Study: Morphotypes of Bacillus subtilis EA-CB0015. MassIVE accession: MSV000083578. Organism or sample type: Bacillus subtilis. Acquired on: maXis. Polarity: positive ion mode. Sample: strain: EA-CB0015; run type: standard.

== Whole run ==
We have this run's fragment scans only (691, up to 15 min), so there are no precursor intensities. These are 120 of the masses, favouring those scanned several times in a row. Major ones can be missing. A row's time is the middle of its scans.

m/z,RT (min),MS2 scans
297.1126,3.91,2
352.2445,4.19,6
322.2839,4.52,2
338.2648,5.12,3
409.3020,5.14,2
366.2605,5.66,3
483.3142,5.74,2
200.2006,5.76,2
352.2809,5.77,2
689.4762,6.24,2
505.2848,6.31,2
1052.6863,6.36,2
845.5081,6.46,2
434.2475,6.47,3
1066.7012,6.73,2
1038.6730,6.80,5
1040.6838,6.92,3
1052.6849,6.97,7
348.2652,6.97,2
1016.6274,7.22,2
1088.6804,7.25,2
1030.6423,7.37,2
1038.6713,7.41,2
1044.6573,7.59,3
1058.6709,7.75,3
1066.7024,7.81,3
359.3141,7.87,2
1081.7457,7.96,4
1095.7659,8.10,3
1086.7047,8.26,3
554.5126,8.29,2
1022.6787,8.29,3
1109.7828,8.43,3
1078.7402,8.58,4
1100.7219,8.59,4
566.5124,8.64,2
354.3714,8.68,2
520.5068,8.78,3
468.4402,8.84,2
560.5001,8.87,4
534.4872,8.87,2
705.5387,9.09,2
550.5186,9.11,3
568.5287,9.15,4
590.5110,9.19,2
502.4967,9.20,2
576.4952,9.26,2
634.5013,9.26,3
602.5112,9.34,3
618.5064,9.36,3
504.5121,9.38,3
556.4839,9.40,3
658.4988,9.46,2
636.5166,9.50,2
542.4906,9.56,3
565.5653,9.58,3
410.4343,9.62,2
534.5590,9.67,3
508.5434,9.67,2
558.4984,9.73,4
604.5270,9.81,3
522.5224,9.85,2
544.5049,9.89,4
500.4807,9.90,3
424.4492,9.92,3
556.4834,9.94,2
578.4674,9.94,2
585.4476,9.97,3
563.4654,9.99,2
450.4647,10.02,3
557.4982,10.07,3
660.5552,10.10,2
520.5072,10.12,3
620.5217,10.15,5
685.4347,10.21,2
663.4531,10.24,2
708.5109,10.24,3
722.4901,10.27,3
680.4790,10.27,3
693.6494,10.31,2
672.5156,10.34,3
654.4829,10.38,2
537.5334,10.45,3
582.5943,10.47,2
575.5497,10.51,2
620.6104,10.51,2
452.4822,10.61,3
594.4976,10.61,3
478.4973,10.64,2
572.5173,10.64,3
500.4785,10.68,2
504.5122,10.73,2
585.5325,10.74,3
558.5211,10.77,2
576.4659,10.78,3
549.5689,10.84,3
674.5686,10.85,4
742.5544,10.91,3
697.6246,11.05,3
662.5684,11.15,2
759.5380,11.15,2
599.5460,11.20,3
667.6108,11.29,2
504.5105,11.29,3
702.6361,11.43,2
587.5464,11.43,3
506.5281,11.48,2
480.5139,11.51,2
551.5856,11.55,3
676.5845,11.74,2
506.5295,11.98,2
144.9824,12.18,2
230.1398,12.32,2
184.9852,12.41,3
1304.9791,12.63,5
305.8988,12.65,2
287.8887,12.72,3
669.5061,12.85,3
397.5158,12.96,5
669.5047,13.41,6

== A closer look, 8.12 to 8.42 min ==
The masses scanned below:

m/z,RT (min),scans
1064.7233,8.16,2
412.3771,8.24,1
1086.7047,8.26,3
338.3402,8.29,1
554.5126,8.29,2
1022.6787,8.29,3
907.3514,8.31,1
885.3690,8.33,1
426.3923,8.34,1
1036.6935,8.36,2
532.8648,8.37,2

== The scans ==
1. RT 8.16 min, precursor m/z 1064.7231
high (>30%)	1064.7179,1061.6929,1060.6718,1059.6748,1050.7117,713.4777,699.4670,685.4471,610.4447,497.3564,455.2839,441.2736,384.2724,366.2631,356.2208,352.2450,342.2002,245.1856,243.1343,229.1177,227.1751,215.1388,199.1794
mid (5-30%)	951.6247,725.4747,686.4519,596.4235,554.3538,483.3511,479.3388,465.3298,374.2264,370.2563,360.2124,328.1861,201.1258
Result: Tentative composition C55H98N7O13+. Class: Peptidomimetics.
Chance of each structure for C55H97N7O13 [M+H]+: CCC(C)C1NC(=O)C(CC(C)C)NC(=O)C(CC(=O)O)NC(=O)C(CC(C)C)NC(=O)C(CC(C)C)NC(=O)C(CC(C)C)NC(=O)C(CCC(=O)O)NC(=O)CC(CCCCCCCCCCC(C)C)OC1=O (0.19); Pumilacidin D, CC(C)CCCCCCCCCCCC1CC(O)=NC(CCC(=O)O)C(O)=NC(CC(C)C)C(O)=NC(CC(C)C)C(O)=NC(CC(C)C)C(O)=NC(CC(=O)O)C(O)=NC(CC(C)C)C(O)=NC(C(C)C)C(=O)O1 (0.05); not listed (0.76)
Fragment ions: 215.1388 = C10H19N2O3+; 227.1751 = C12H23N2O2+; 229.1177 = C10H17N2O4+; 245.1856 = C12H25N2O3+; 1050.7117 = C54H96N7O13+ loss of CH2

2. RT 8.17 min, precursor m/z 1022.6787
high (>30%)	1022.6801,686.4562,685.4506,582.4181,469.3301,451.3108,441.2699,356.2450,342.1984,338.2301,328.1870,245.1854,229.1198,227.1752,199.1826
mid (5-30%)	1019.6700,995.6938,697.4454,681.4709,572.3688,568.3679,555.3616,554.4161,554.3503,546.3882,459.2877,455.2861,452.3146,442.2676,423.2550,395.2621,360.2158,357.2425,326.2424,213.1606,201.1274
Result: Level 3: C52H91N7O13 | [M+H]+ | Surfactin B or isomer | CC(C)CCCCCCCCC1CC(=O)NC(CCC(=O)O)C(=O)NC(CC(C)C)C(=O)NC(CC(C)C)C(=O)NC(C(C)C)C(=O)NC(CC(=O)O)C(=O)NC(CC(C)C)C(=O)NC(CC(C)C)C(=O)O1 Chain, branch and double-bond positions are not determined. Belongs to Organic acids and derivatives / Peptidomimetics.
Fragment ions: 227.1752 = C12H23N2O2+; 1022.6801 = C52H92N7O13+ (precursor)

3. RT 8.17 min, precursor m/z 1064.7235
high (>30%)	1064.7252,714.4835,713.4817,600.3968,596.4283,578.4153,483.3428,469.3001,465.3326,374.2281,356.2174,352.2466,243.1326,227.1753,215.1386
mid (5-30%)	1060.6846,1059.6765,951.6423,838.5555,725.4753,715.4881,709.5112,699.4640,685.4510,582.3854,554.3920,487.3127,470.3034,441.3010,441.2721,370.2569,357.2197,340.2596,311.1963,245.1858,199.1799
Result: Likely formula C55H97N7O13 ([M+H]+, ion C55H98N7O13+). Class: Peptidomimetics. This scan alone may not settle the call.
Fragment ions: 215.1386 = C10H19N2O3+; 227.1753 = C12H23N2O2+; 245.1858 = C12H25N2O3+; 340.2596 = C18H34N3O3+; 1064.7252 = C55H98N7O13+ (precursor)

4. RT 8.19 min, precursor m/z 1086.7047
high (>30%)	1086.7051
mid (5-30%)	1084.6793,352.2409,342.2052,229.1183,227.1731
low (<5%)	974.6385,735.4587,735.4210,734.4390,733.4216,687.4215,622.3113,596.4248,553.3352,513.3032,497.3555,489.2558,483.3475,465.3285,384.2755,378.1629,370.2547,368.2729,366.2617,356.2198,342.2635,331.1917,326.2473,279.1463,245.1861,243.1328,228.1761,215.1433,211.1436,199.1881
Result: Likely formula C55H97N7O13 ([M+Na]+, ion C55H97N7NaO13+). Class: Peptidomimetics. This ion alone may not settle the call.
Fragment ions: 215.1433 = C15H19O+; 227.1731 = C10H24N2NaO2+; 1086.7051 = C55H97N7NaO13+ (precursor)

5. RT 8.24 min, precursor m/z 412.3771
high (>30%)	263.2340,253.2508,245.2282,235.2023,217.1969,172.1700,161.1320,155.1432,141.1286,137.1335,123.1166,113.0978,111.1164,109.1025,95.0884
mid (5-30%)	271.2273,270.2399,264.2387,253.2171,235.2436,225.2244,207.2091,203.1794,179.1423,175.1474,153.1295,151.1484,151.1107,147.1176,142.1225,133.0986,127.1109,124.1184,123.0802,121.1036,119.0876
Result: By mass alone: 147.1176 C11H15+, 137.1335 C10H17+, 113.0978 C7H13O+, 111.1164 C8H15+, 109.1025 C8H13+. No formula scored well. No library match.

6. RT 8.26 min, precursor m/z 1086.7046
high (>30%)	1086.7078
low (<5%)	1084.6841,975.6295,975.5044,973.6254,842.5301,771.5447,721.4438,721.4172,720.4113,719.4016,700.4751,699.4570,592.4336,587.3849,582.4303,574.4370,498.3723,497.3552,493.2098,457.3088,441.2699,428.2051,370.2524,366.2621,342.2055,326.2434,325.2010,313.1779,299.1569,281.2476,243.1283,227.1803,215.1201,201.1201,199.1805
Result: Likely formula C55H97N7O13 ([M+Na]+, ion C55H97N7NaO13+). Class: Peptidomimetics. This ion alone may not settle the call.
Fragment ions: 199.1805 = C11H23N2O+; 215.1201 = C13H15N2O+; 227.1803 = C17H23+; 1086.7078 = C55H97N7NaO13+ (precursor)

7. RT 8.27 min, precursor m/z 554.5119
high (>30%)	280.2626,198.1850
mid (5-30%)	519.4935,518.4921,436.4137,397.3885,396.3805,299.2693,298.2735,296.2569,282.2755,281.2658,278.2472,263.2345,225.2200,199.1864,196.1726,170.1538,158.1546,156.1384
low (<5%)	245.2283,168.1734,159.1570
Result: Likely formula C34H67NO4 ([M+H]+, ion C34H68NO4+).
Fragment ions: 156.1384 = C9H18NO+; 158.1546 = C9H20NO+; 170.1538 = C10H20NO+; 198.1850 = C12H24NO+; 225.2200 = C15H29O+; 245.2283 = C18H29+; 278.2472 = C18H32NO+; 280.2626 = C18H34NO+; 296.2569 = C18H34NO2+; 298.2735 = C18H36NO2+; 436.4137 = C28H54NO2+; 518.4921 = C34H64NO2+ loss of 2 H2O

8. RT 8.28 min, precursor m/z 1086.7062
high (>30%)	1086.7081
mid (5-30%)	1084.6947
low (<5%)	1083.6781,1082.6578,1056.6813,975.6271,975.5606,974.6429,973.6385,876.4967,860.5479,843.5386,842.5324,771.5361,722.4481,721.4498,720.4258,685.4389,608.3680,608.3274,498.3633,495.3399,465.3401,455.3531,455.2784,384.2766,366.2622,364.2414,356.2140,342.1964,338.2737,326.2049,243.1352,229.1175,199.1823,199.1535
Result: Tentative composition C55H97N7NaO13+. This ion alone may not settle the call.

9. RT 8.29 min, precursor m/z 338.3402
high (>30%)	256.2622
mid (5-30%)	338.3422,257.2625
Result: Tentatively N-cyclohexylhexadecanamide, CCCCCCCCCCCCCCCC(=O)NC1CCCCC1 or a related isomer (C22H43NO, [M+H]+). This scan alone may not settle the call.
Fragment ions: 256.2622 = C16H34NO+ loss of C6H10; 338.3422 = C22H44NO+ (precursor)

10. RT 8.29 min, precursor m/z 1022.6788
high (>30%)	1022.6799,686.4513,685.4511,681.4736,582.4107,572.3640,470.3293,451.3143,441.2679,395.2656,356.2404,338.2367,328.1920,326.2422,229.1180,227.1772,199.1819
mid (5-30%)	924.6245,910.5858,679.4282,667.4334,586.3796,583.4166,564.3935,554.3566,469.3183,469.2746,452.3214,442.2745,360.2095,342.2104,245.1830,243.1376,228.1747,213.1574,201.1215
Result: Surfactin B, CC(C)CCCCCCCCC1CC(=O)NC(CCC(=O)O)C(=O)NC(CC(C)C)C(=O)NC(CC(C)C)C(=O)NC(C(C)C)C(=O)NC(CC(=O)O)C(=O)NC(CC(C)C)C(=O)NC(CC(C)C)C(=O)O1 or a close isomer (C52H91N7O13, [M+H]+). Class: Peptidomimetics.
Chance of each structure for C52H91N7O13 [M+H]+: Surfactin B, CC(C)CCCCCCCCC1CC(=O)NC(CCC(=O)O)C(=O)NC(CC(C)C)C(=O)NC(CC(C)C)C(=O)NC(C(C)C)C(=O)NC(CC(=O)O)C(=O)NC(CC(C)C)C(=O)NC(CC(C)C)C(=O)O1 (0.20); CCC(C)C1NC(=O)C(CC(C)C)NC(=O)C(CC(=O)O)NC(=O)C(C(C)C)NC(=O)C(CC(C)C)NC(=O)C(CC(C)C)NC(=O)C(CCC(=O)O)NC(=O)CC(CCCCCCCCC(C)C)OC1=O (0.14); Surfactin, CCCCCCCCCCCC1CC(=O)NC(CCC(=O)O)C(=O)NC(CC(C)C)C(=O)NC(CC(C)C)C(=O)NC(C(C)C)C(=O)NC(CC(=O)O)C(=O)NC(CC(C)C)C(=O)NC(CC(C)C)C(=O)O1 (0.06); COC(=O)CC1NC(=O)C(C(C)C)NC(=O)C(CC(C)C)NC(=O)C(CC(C)C)NC(=O)C(CCC(=O)O)NC(=O)CC(CCCCCCCCC(C)C)OC(=O)C(C(C)C)NC(=O)C(CC(C)C)NC1=O (0.04); CCC(C)CCCCCCCC1CC(=O)NC(CCC(=O)O)C(=O)NC(CC(C)C)C(=O)NC(CC(C)C)C(=O)NC(C(C)C)C(=O)NC(CC(=O)O)C(=O)NC(CC(C)C)C(=O)NC(CC(C)C)C(=O)O1 (0.03); not listed (0.53)
Fragment ions: 199.1819 = C11H23N2O+; 227.1772 = C12H23N2O2+; 228.1747 = C16H22N+; 229.1180 = C10H17N2O4+; 1022.6799 = C52H92N7O13+ (precursor)

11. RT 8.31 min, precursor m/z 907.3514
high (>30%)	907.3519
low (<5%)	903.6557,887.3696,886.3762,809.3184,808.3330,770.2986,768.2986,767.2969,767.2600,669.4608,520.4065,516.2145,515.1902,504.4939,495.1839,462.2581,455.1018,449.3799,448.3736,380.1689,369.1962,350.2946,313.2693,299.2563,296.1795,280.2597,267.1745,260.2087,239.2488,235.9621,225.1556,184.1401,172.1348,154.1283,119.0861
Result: By mass alone: 172.1348 C9H18NO2+, 119.0861 C9H11+. No formula scored well. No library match.

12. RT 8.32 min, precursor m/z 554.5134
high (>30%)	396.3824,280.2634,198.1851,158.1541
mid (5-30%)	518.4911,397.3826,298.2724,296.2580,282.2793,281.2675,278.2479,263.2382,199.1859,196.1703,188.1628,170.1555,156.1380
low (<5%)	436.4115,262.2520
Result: Likely formula C34H67NO4 ([M+H]+, ion C34H68NO4+).
Fragment ions: 156.1380 = C9H18NO+; 158.1541 = C9H20NO+; 170.1555 = C10H20NO+; 196.1703 = C12H22NO+; 198.1851 = C12H24NO+; 262.2520 = C18H32N+; 263.2382 = C18H31O+; 278.2479 = C18H32NO+; 280.2634 = C18H34NO+; 282.2793 = C18H36NO+; 296.2580 = C18H34NO2+; 298.2724 = C18H36NO2+; 396.3824 = C25H50NO2+; 518.4911 = C34H64NO2+ loss of 2 H2O

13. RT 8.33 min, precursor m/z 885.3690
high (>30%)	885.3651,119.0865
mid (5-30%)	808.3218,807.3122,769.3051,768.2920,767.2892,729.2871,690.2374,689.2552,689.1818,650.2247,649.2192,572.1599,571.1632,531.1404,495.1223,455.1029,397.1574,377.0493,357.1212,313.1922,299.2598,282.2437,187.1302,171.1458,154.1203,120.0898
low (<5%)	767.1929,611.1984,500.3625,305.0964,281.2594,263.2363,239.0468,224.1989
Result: [M+H]+ of C53H58O8P2; best candidate, uncertain: CC(C)(c1ccccc1)c1ccc(OP2(=O)OCC3(CO2)COP(=O)(Oc2ccc(C(C)(C)c4ccccc4)cc2C(C)(C)c2ccccc2)OC3)c(C(C)(C)c2ccccc2)c1.
Chance of each structure for C53H58O8P2 [M+H]+: CC(C)(c1ccccc1)c1ccc(OP2(=O)OCC3(CO2)COP(=O)(Oc2ccc(C(C)(C)c4ccccc4)cc2C(C)(C)c2ccccc2)OC3)c(C(C)(C)c2ccccc2)c1 (0.51); not listed (0.49)
Fragment ions: 119.0865 = C9H11+; 263.2363 = C18H31O+; 299.2598 = C18H35O3+; 313.1922 = C17H30O3P+; 357.1212 = C13H27O7P2+; 689.1818 = C40H35O7P2+; 885.3651 = C53H59O8P2+ (precursor)

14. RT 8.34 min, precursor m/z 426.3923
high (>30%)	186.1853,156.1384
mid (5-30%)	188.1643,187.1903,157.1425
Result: Likely formula C26H51NO3 ([M+H]+, ion C26H52NO3+).
Fragment ions: 156.1384 = C9H18NO+; 186.1853 = C11H24NO+; 188.1643 = C10H22NO2+

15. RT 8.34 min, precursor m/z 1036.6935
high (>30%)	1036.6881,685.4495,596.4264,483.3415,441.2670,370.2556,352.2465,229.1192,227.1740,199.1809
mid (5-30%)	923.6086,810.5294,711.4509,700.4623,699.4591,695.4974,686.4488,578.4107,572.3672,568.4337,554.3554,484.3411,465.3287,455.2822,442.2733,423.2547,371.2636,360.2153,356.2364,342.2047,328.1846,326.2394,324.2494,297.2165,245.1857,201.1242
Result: Likely formula C53H93N7O13 ([M+H]+, ion C53H94N7O13+).
Chance of each structure for C53H93N7O13 [M+H]+: Surfactin C, CC(C)CCCCCCCCCC1CC(O)=NC(CCC(=O)O)C(O)=NC(CC(C)C)C(O)=NC(CC(C)C)C(O)=NC(C(C)C)C(O)=NC(CC(=O)O)C(O)=NC(CC(C)C)C(O)=NC(CC(C)C)C(=O)O1 (0.11); CCCCCCCCCCCCC1CC(=O)NC(CCC(=O)O)C(=O)NC(CC(C)C)C(=O)NC(CC(C)C)C(=O)NC(C(C)C)C(=O)NC(CC(=O)O)C(=O)NC(CC(C)C)C(=O)NC(CC(C)C)C(=O)O1 (0.11); CCC(C)CCCCCCCCC1CC(O)=NC(CCC(=O)O)C(O)=NC(CC(C)C)C(O)=NC(CC(C)C)C(O)=NC(C(C)C)C(O)=NC(CC(=O)O)C(O)=NC(CC(C)C)C(O)=NC(CC(C)C)C(=O)O1 (0.06); CC(C)CCCCCCCCCCC1OC(=O)C(CC(C)C)NC(=O)C(CC(C)C)NC(=O)C(CC(=O)O)NC(=O)C(C(C)C)NC(=O)C(CC(C)C)NC(=O)C(CC(C)C)NC(=O)C(CCC(=O)O)NC1=O (0.04); not listed (0.68)
Fragment ions: 199.1809 = C11H23N2O+; 201.1242 = C9H17N2O3+; 245.1857 = C12H25N2O3+; 326.2394 = C12H32N5O5+; 1036.6881 = C53H94N7O13+ (precursor)

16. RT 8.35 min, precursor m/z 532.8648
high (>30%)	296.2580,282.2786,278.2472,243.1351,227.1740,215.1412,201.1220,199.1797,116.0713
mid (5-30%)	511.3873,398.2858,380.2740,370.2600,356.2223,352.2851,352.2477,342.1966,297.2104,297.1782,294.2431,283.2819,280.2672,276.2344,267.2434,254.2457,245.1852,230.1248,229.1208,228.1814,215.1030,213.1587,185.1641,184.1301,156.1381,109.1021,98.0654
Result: By mass alone: 116.0713 C5H10NO2+, 109.1021 C8H13+. No formula scored well. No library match.

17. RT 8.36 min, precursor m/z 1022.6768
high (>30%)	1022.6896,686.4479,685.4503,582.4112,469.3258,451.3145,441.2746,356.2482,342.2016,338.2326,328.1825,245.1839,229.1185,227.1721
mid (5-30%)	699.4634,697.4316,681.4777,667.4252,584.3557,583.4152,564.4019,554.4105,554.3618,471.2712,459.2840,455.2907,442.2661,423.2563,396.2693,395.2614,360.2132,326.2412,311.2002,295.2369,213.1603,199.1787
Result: Surfactin B, CC(C)CCCCCCCCC1CC(=O)NC(CCC(=O)O)C(=O)NC(CC(C)C)C(=O)NC(CC(C)C)C(=O)NC(C(C)C)C(=O)NC(CC(=O)O)C(=O)NC(CC(C)C)C(=O)NC(CC(C)C)C(=O)O1 or a close isomer (C52H91N7O13, [M+H]+). Class: Peptidomimetics.
Chance of each structure for C52H91N7O13 [M+H]+: Surfactin B, CC(C)CCCCCCCCC1CC(=O)NC(CCC(=O)O)C(=O)NC(CC(C)C)C(=O)NC(CC(C)C)C(=O)NC(C(C)C)C(=O)NC(CC(=O)O)C(=O)NC(CC(C)C)C(=O)NC(CC(C)C)C(=O)O1 (0.20); CCC(C)C1NC(=O)C(CC(C)C)NC(=O)C(CC(=O)O)NC(=O)C(C(C)C)NC(=O)C(CC(C)C)NC(=O)C(CC(C)C)NC(=O)C(CCC(=O)O)NC(=O)CC(CCCCCCCCC(C)C)OC1=O (0.14); Surfactin, CCCCCCCCCCCC1CC(=O)NC(CCC(=O)O)C(=O)NC(CC(C)C)C(=O)NC(CC(C)C)C(=O)NC(C(C)C)C(=O)NC(CC(=O)O)C(=O)NC(CC(C)C)C(=O)NC(CC(C)C)C(=O)O1 (0.06); COC(=O)CC1NC(=O)C(C(C)C)NC(=O)C(CC(C)C)NC(=O)C(CC(C)C)NC(=O)C(CCC(=O)O)NC(=O)CC(CCCCCCCCC(C)C)OC(=O)C(C(C)C)NC(=O)C(CC(C)C)NC1=O (0.04); CCC(C)CCCCCCCC1CC(=O)NC(CCC(=O)O)C(=O)NC(CC(C)C)C(=O)NC(CC(C)C)C(=O)NC(C(C)C)C(=O)NC(CC(=O)O)C(=O)NC(CC(C)C)C(=O)NC(CC(C)C)C(=O)O1 (0.03); not listed (0.53)
Fragment ions: 213.1603 = C11H21N2O2+; 326.2412 = C12H32N5O5+; 1022.6896 = C52H92N7O13+ (precursor)

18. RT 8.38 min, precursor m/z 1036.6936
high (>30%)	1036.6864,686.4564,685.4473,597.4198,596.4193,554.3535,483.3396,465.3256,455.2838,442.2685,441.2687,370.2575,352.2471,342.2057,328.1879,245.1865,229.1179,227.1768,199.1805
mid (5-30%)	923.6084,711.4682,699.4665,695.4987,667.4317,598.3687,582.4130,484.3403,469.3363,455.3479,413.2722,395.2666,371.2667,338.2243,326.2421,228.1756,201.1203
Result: Likely formula C53H93N7O13 ([M+H]+, ion C53H94N7O13+).
Chance of each structure for C53H93N7O13 [M+H]+: Surfactin C, CC(C)CCCCCCCCCC1CC(O)=NC(CCC(=O)O)C(O)=NC(CC(C)C)C(O)=NC(CC(C)C)C(O)=NC(C(C)C)C(O)=NC(CC(=O)O)C(O)=NC(CC(C)C)C(O)=NC(CC(C)C)C(=O)O1 (0.11); CCCCCCCCCCCCC1CC(=O)NC(CCC(=O)O)C(=O)NC(CC(C)C)C(=O)NC(CC(C)C)C(=O)NC(C(C)C)C(=O)NC(CC(=O)O)C(=O)NC(CC(C)C)C(=O)NC(CC(C)C)C(=O)O1 (0.11); CCC(C)CCCCCCCCC1CC(O)=NC(CCC(=O)O)C(O)=NC(CC(C)C)C(O)=NC(CC(C)C)C(O)=NC(C(C)C)C(O)=NC(CC(=O)O)C(O)=NC(CC(C)C)C(O)=NC(CC(C)C)C(=O)O1 (0.06); CC(C)CCCCCCCCCCC1OC(=O)C(CC(C)C)NC(=O)C(CC(C)C)NC(=O)C(CC(=O)O)NC(=O)C(C(C)C)NC(=O)C(CC(C)C)NC(=O)C(CC(C)C)NC(=O)C(CCC(=O)O)NC1=O (0.04); not listed (0.68)
Fragment ions: 199.1805 = C11H23N2O+; 227.1768 = C12H23N2O2+; 228.1756 = C16H22N+; 229.1179 = C10H17N2O4+; 245.1865 = C12H25N2O3+; 338.2243 = C21H28N3O+; 371.2667 = C18H35N4O4+; 1036.6864 = C53H94N7O13+ (precursor)

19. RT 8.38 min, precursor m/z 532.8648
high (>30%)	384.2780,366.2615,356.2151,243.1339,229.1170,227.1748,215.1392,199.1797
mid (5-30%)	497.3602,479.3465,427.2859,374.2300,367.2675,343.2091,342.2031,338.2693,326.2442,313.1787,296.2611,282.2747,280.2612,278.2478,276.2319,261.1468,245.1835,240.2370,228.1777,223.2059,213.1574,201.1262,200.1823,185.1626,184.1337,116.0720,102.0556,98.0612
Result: By mass alone: 116.0720 C5H10NO2+, 102.0556 C4H8NO2+, 98.0612 C5H8NO+. No formula scored well. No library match.

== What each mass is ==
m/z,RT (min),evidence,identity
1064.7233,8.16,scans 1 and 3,probably C55H97N7O13 [M+H]+
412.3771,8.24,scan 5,not assigned
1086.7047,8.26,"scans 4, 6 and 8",probably C55H97N7O13 [M+Na]+
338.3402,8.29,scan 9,"tentatively N-cyclohexylhexadecanamide or an isomer, C22H43NO [M+H]+, usually a lab contaminant"
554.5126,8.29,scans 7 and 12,probably C34H67NO4 [M+H]+
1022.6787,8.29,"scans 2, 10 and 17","Surfactin B or an isomer, C52H91N7O13 [M+H]+"
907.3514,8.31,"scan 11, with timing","probably [M+Na]+ of the molecule that gives 885.3690 (C53H58O8P2), usually a lab contaminant"
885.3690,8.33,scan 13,"tentatively CC(C)(c1ccccc1)c1ccc(OP2(=O)OCC3(CO2)COP(=O)(Oc2ccc(C(C)(C)c4ccccc4)cc2C(C)(C)c2ccccc2)OC3)c(C(C)(C)c2ccccc2)c1, C53H58O8P2 [M+H]+, usually a lab contaminant"
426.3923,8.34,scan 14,probably C26H51NO3 [M+H]+
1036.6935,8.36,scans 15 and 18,probably C53H93N7O13 [M+H]+
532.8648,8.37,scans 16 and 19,not assigned

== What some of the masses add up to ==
- At 8.33 min, 2 masses probably come from one molecule, tentatively CC(C)(c1ccccc1)c1ccc(OP2(=O)OCC3(CO2)COP(=O)(Oc2ccc(C(C)(C)c4ccccc4)cc2C(C)(C)c2ccccc2)OC3)c(C(C)(C)c2ccccc2)c1 (C53H58O8P2), usually a lab contaminant: 885.3690 [M+H]+ and 907.3514 [M+Na]+.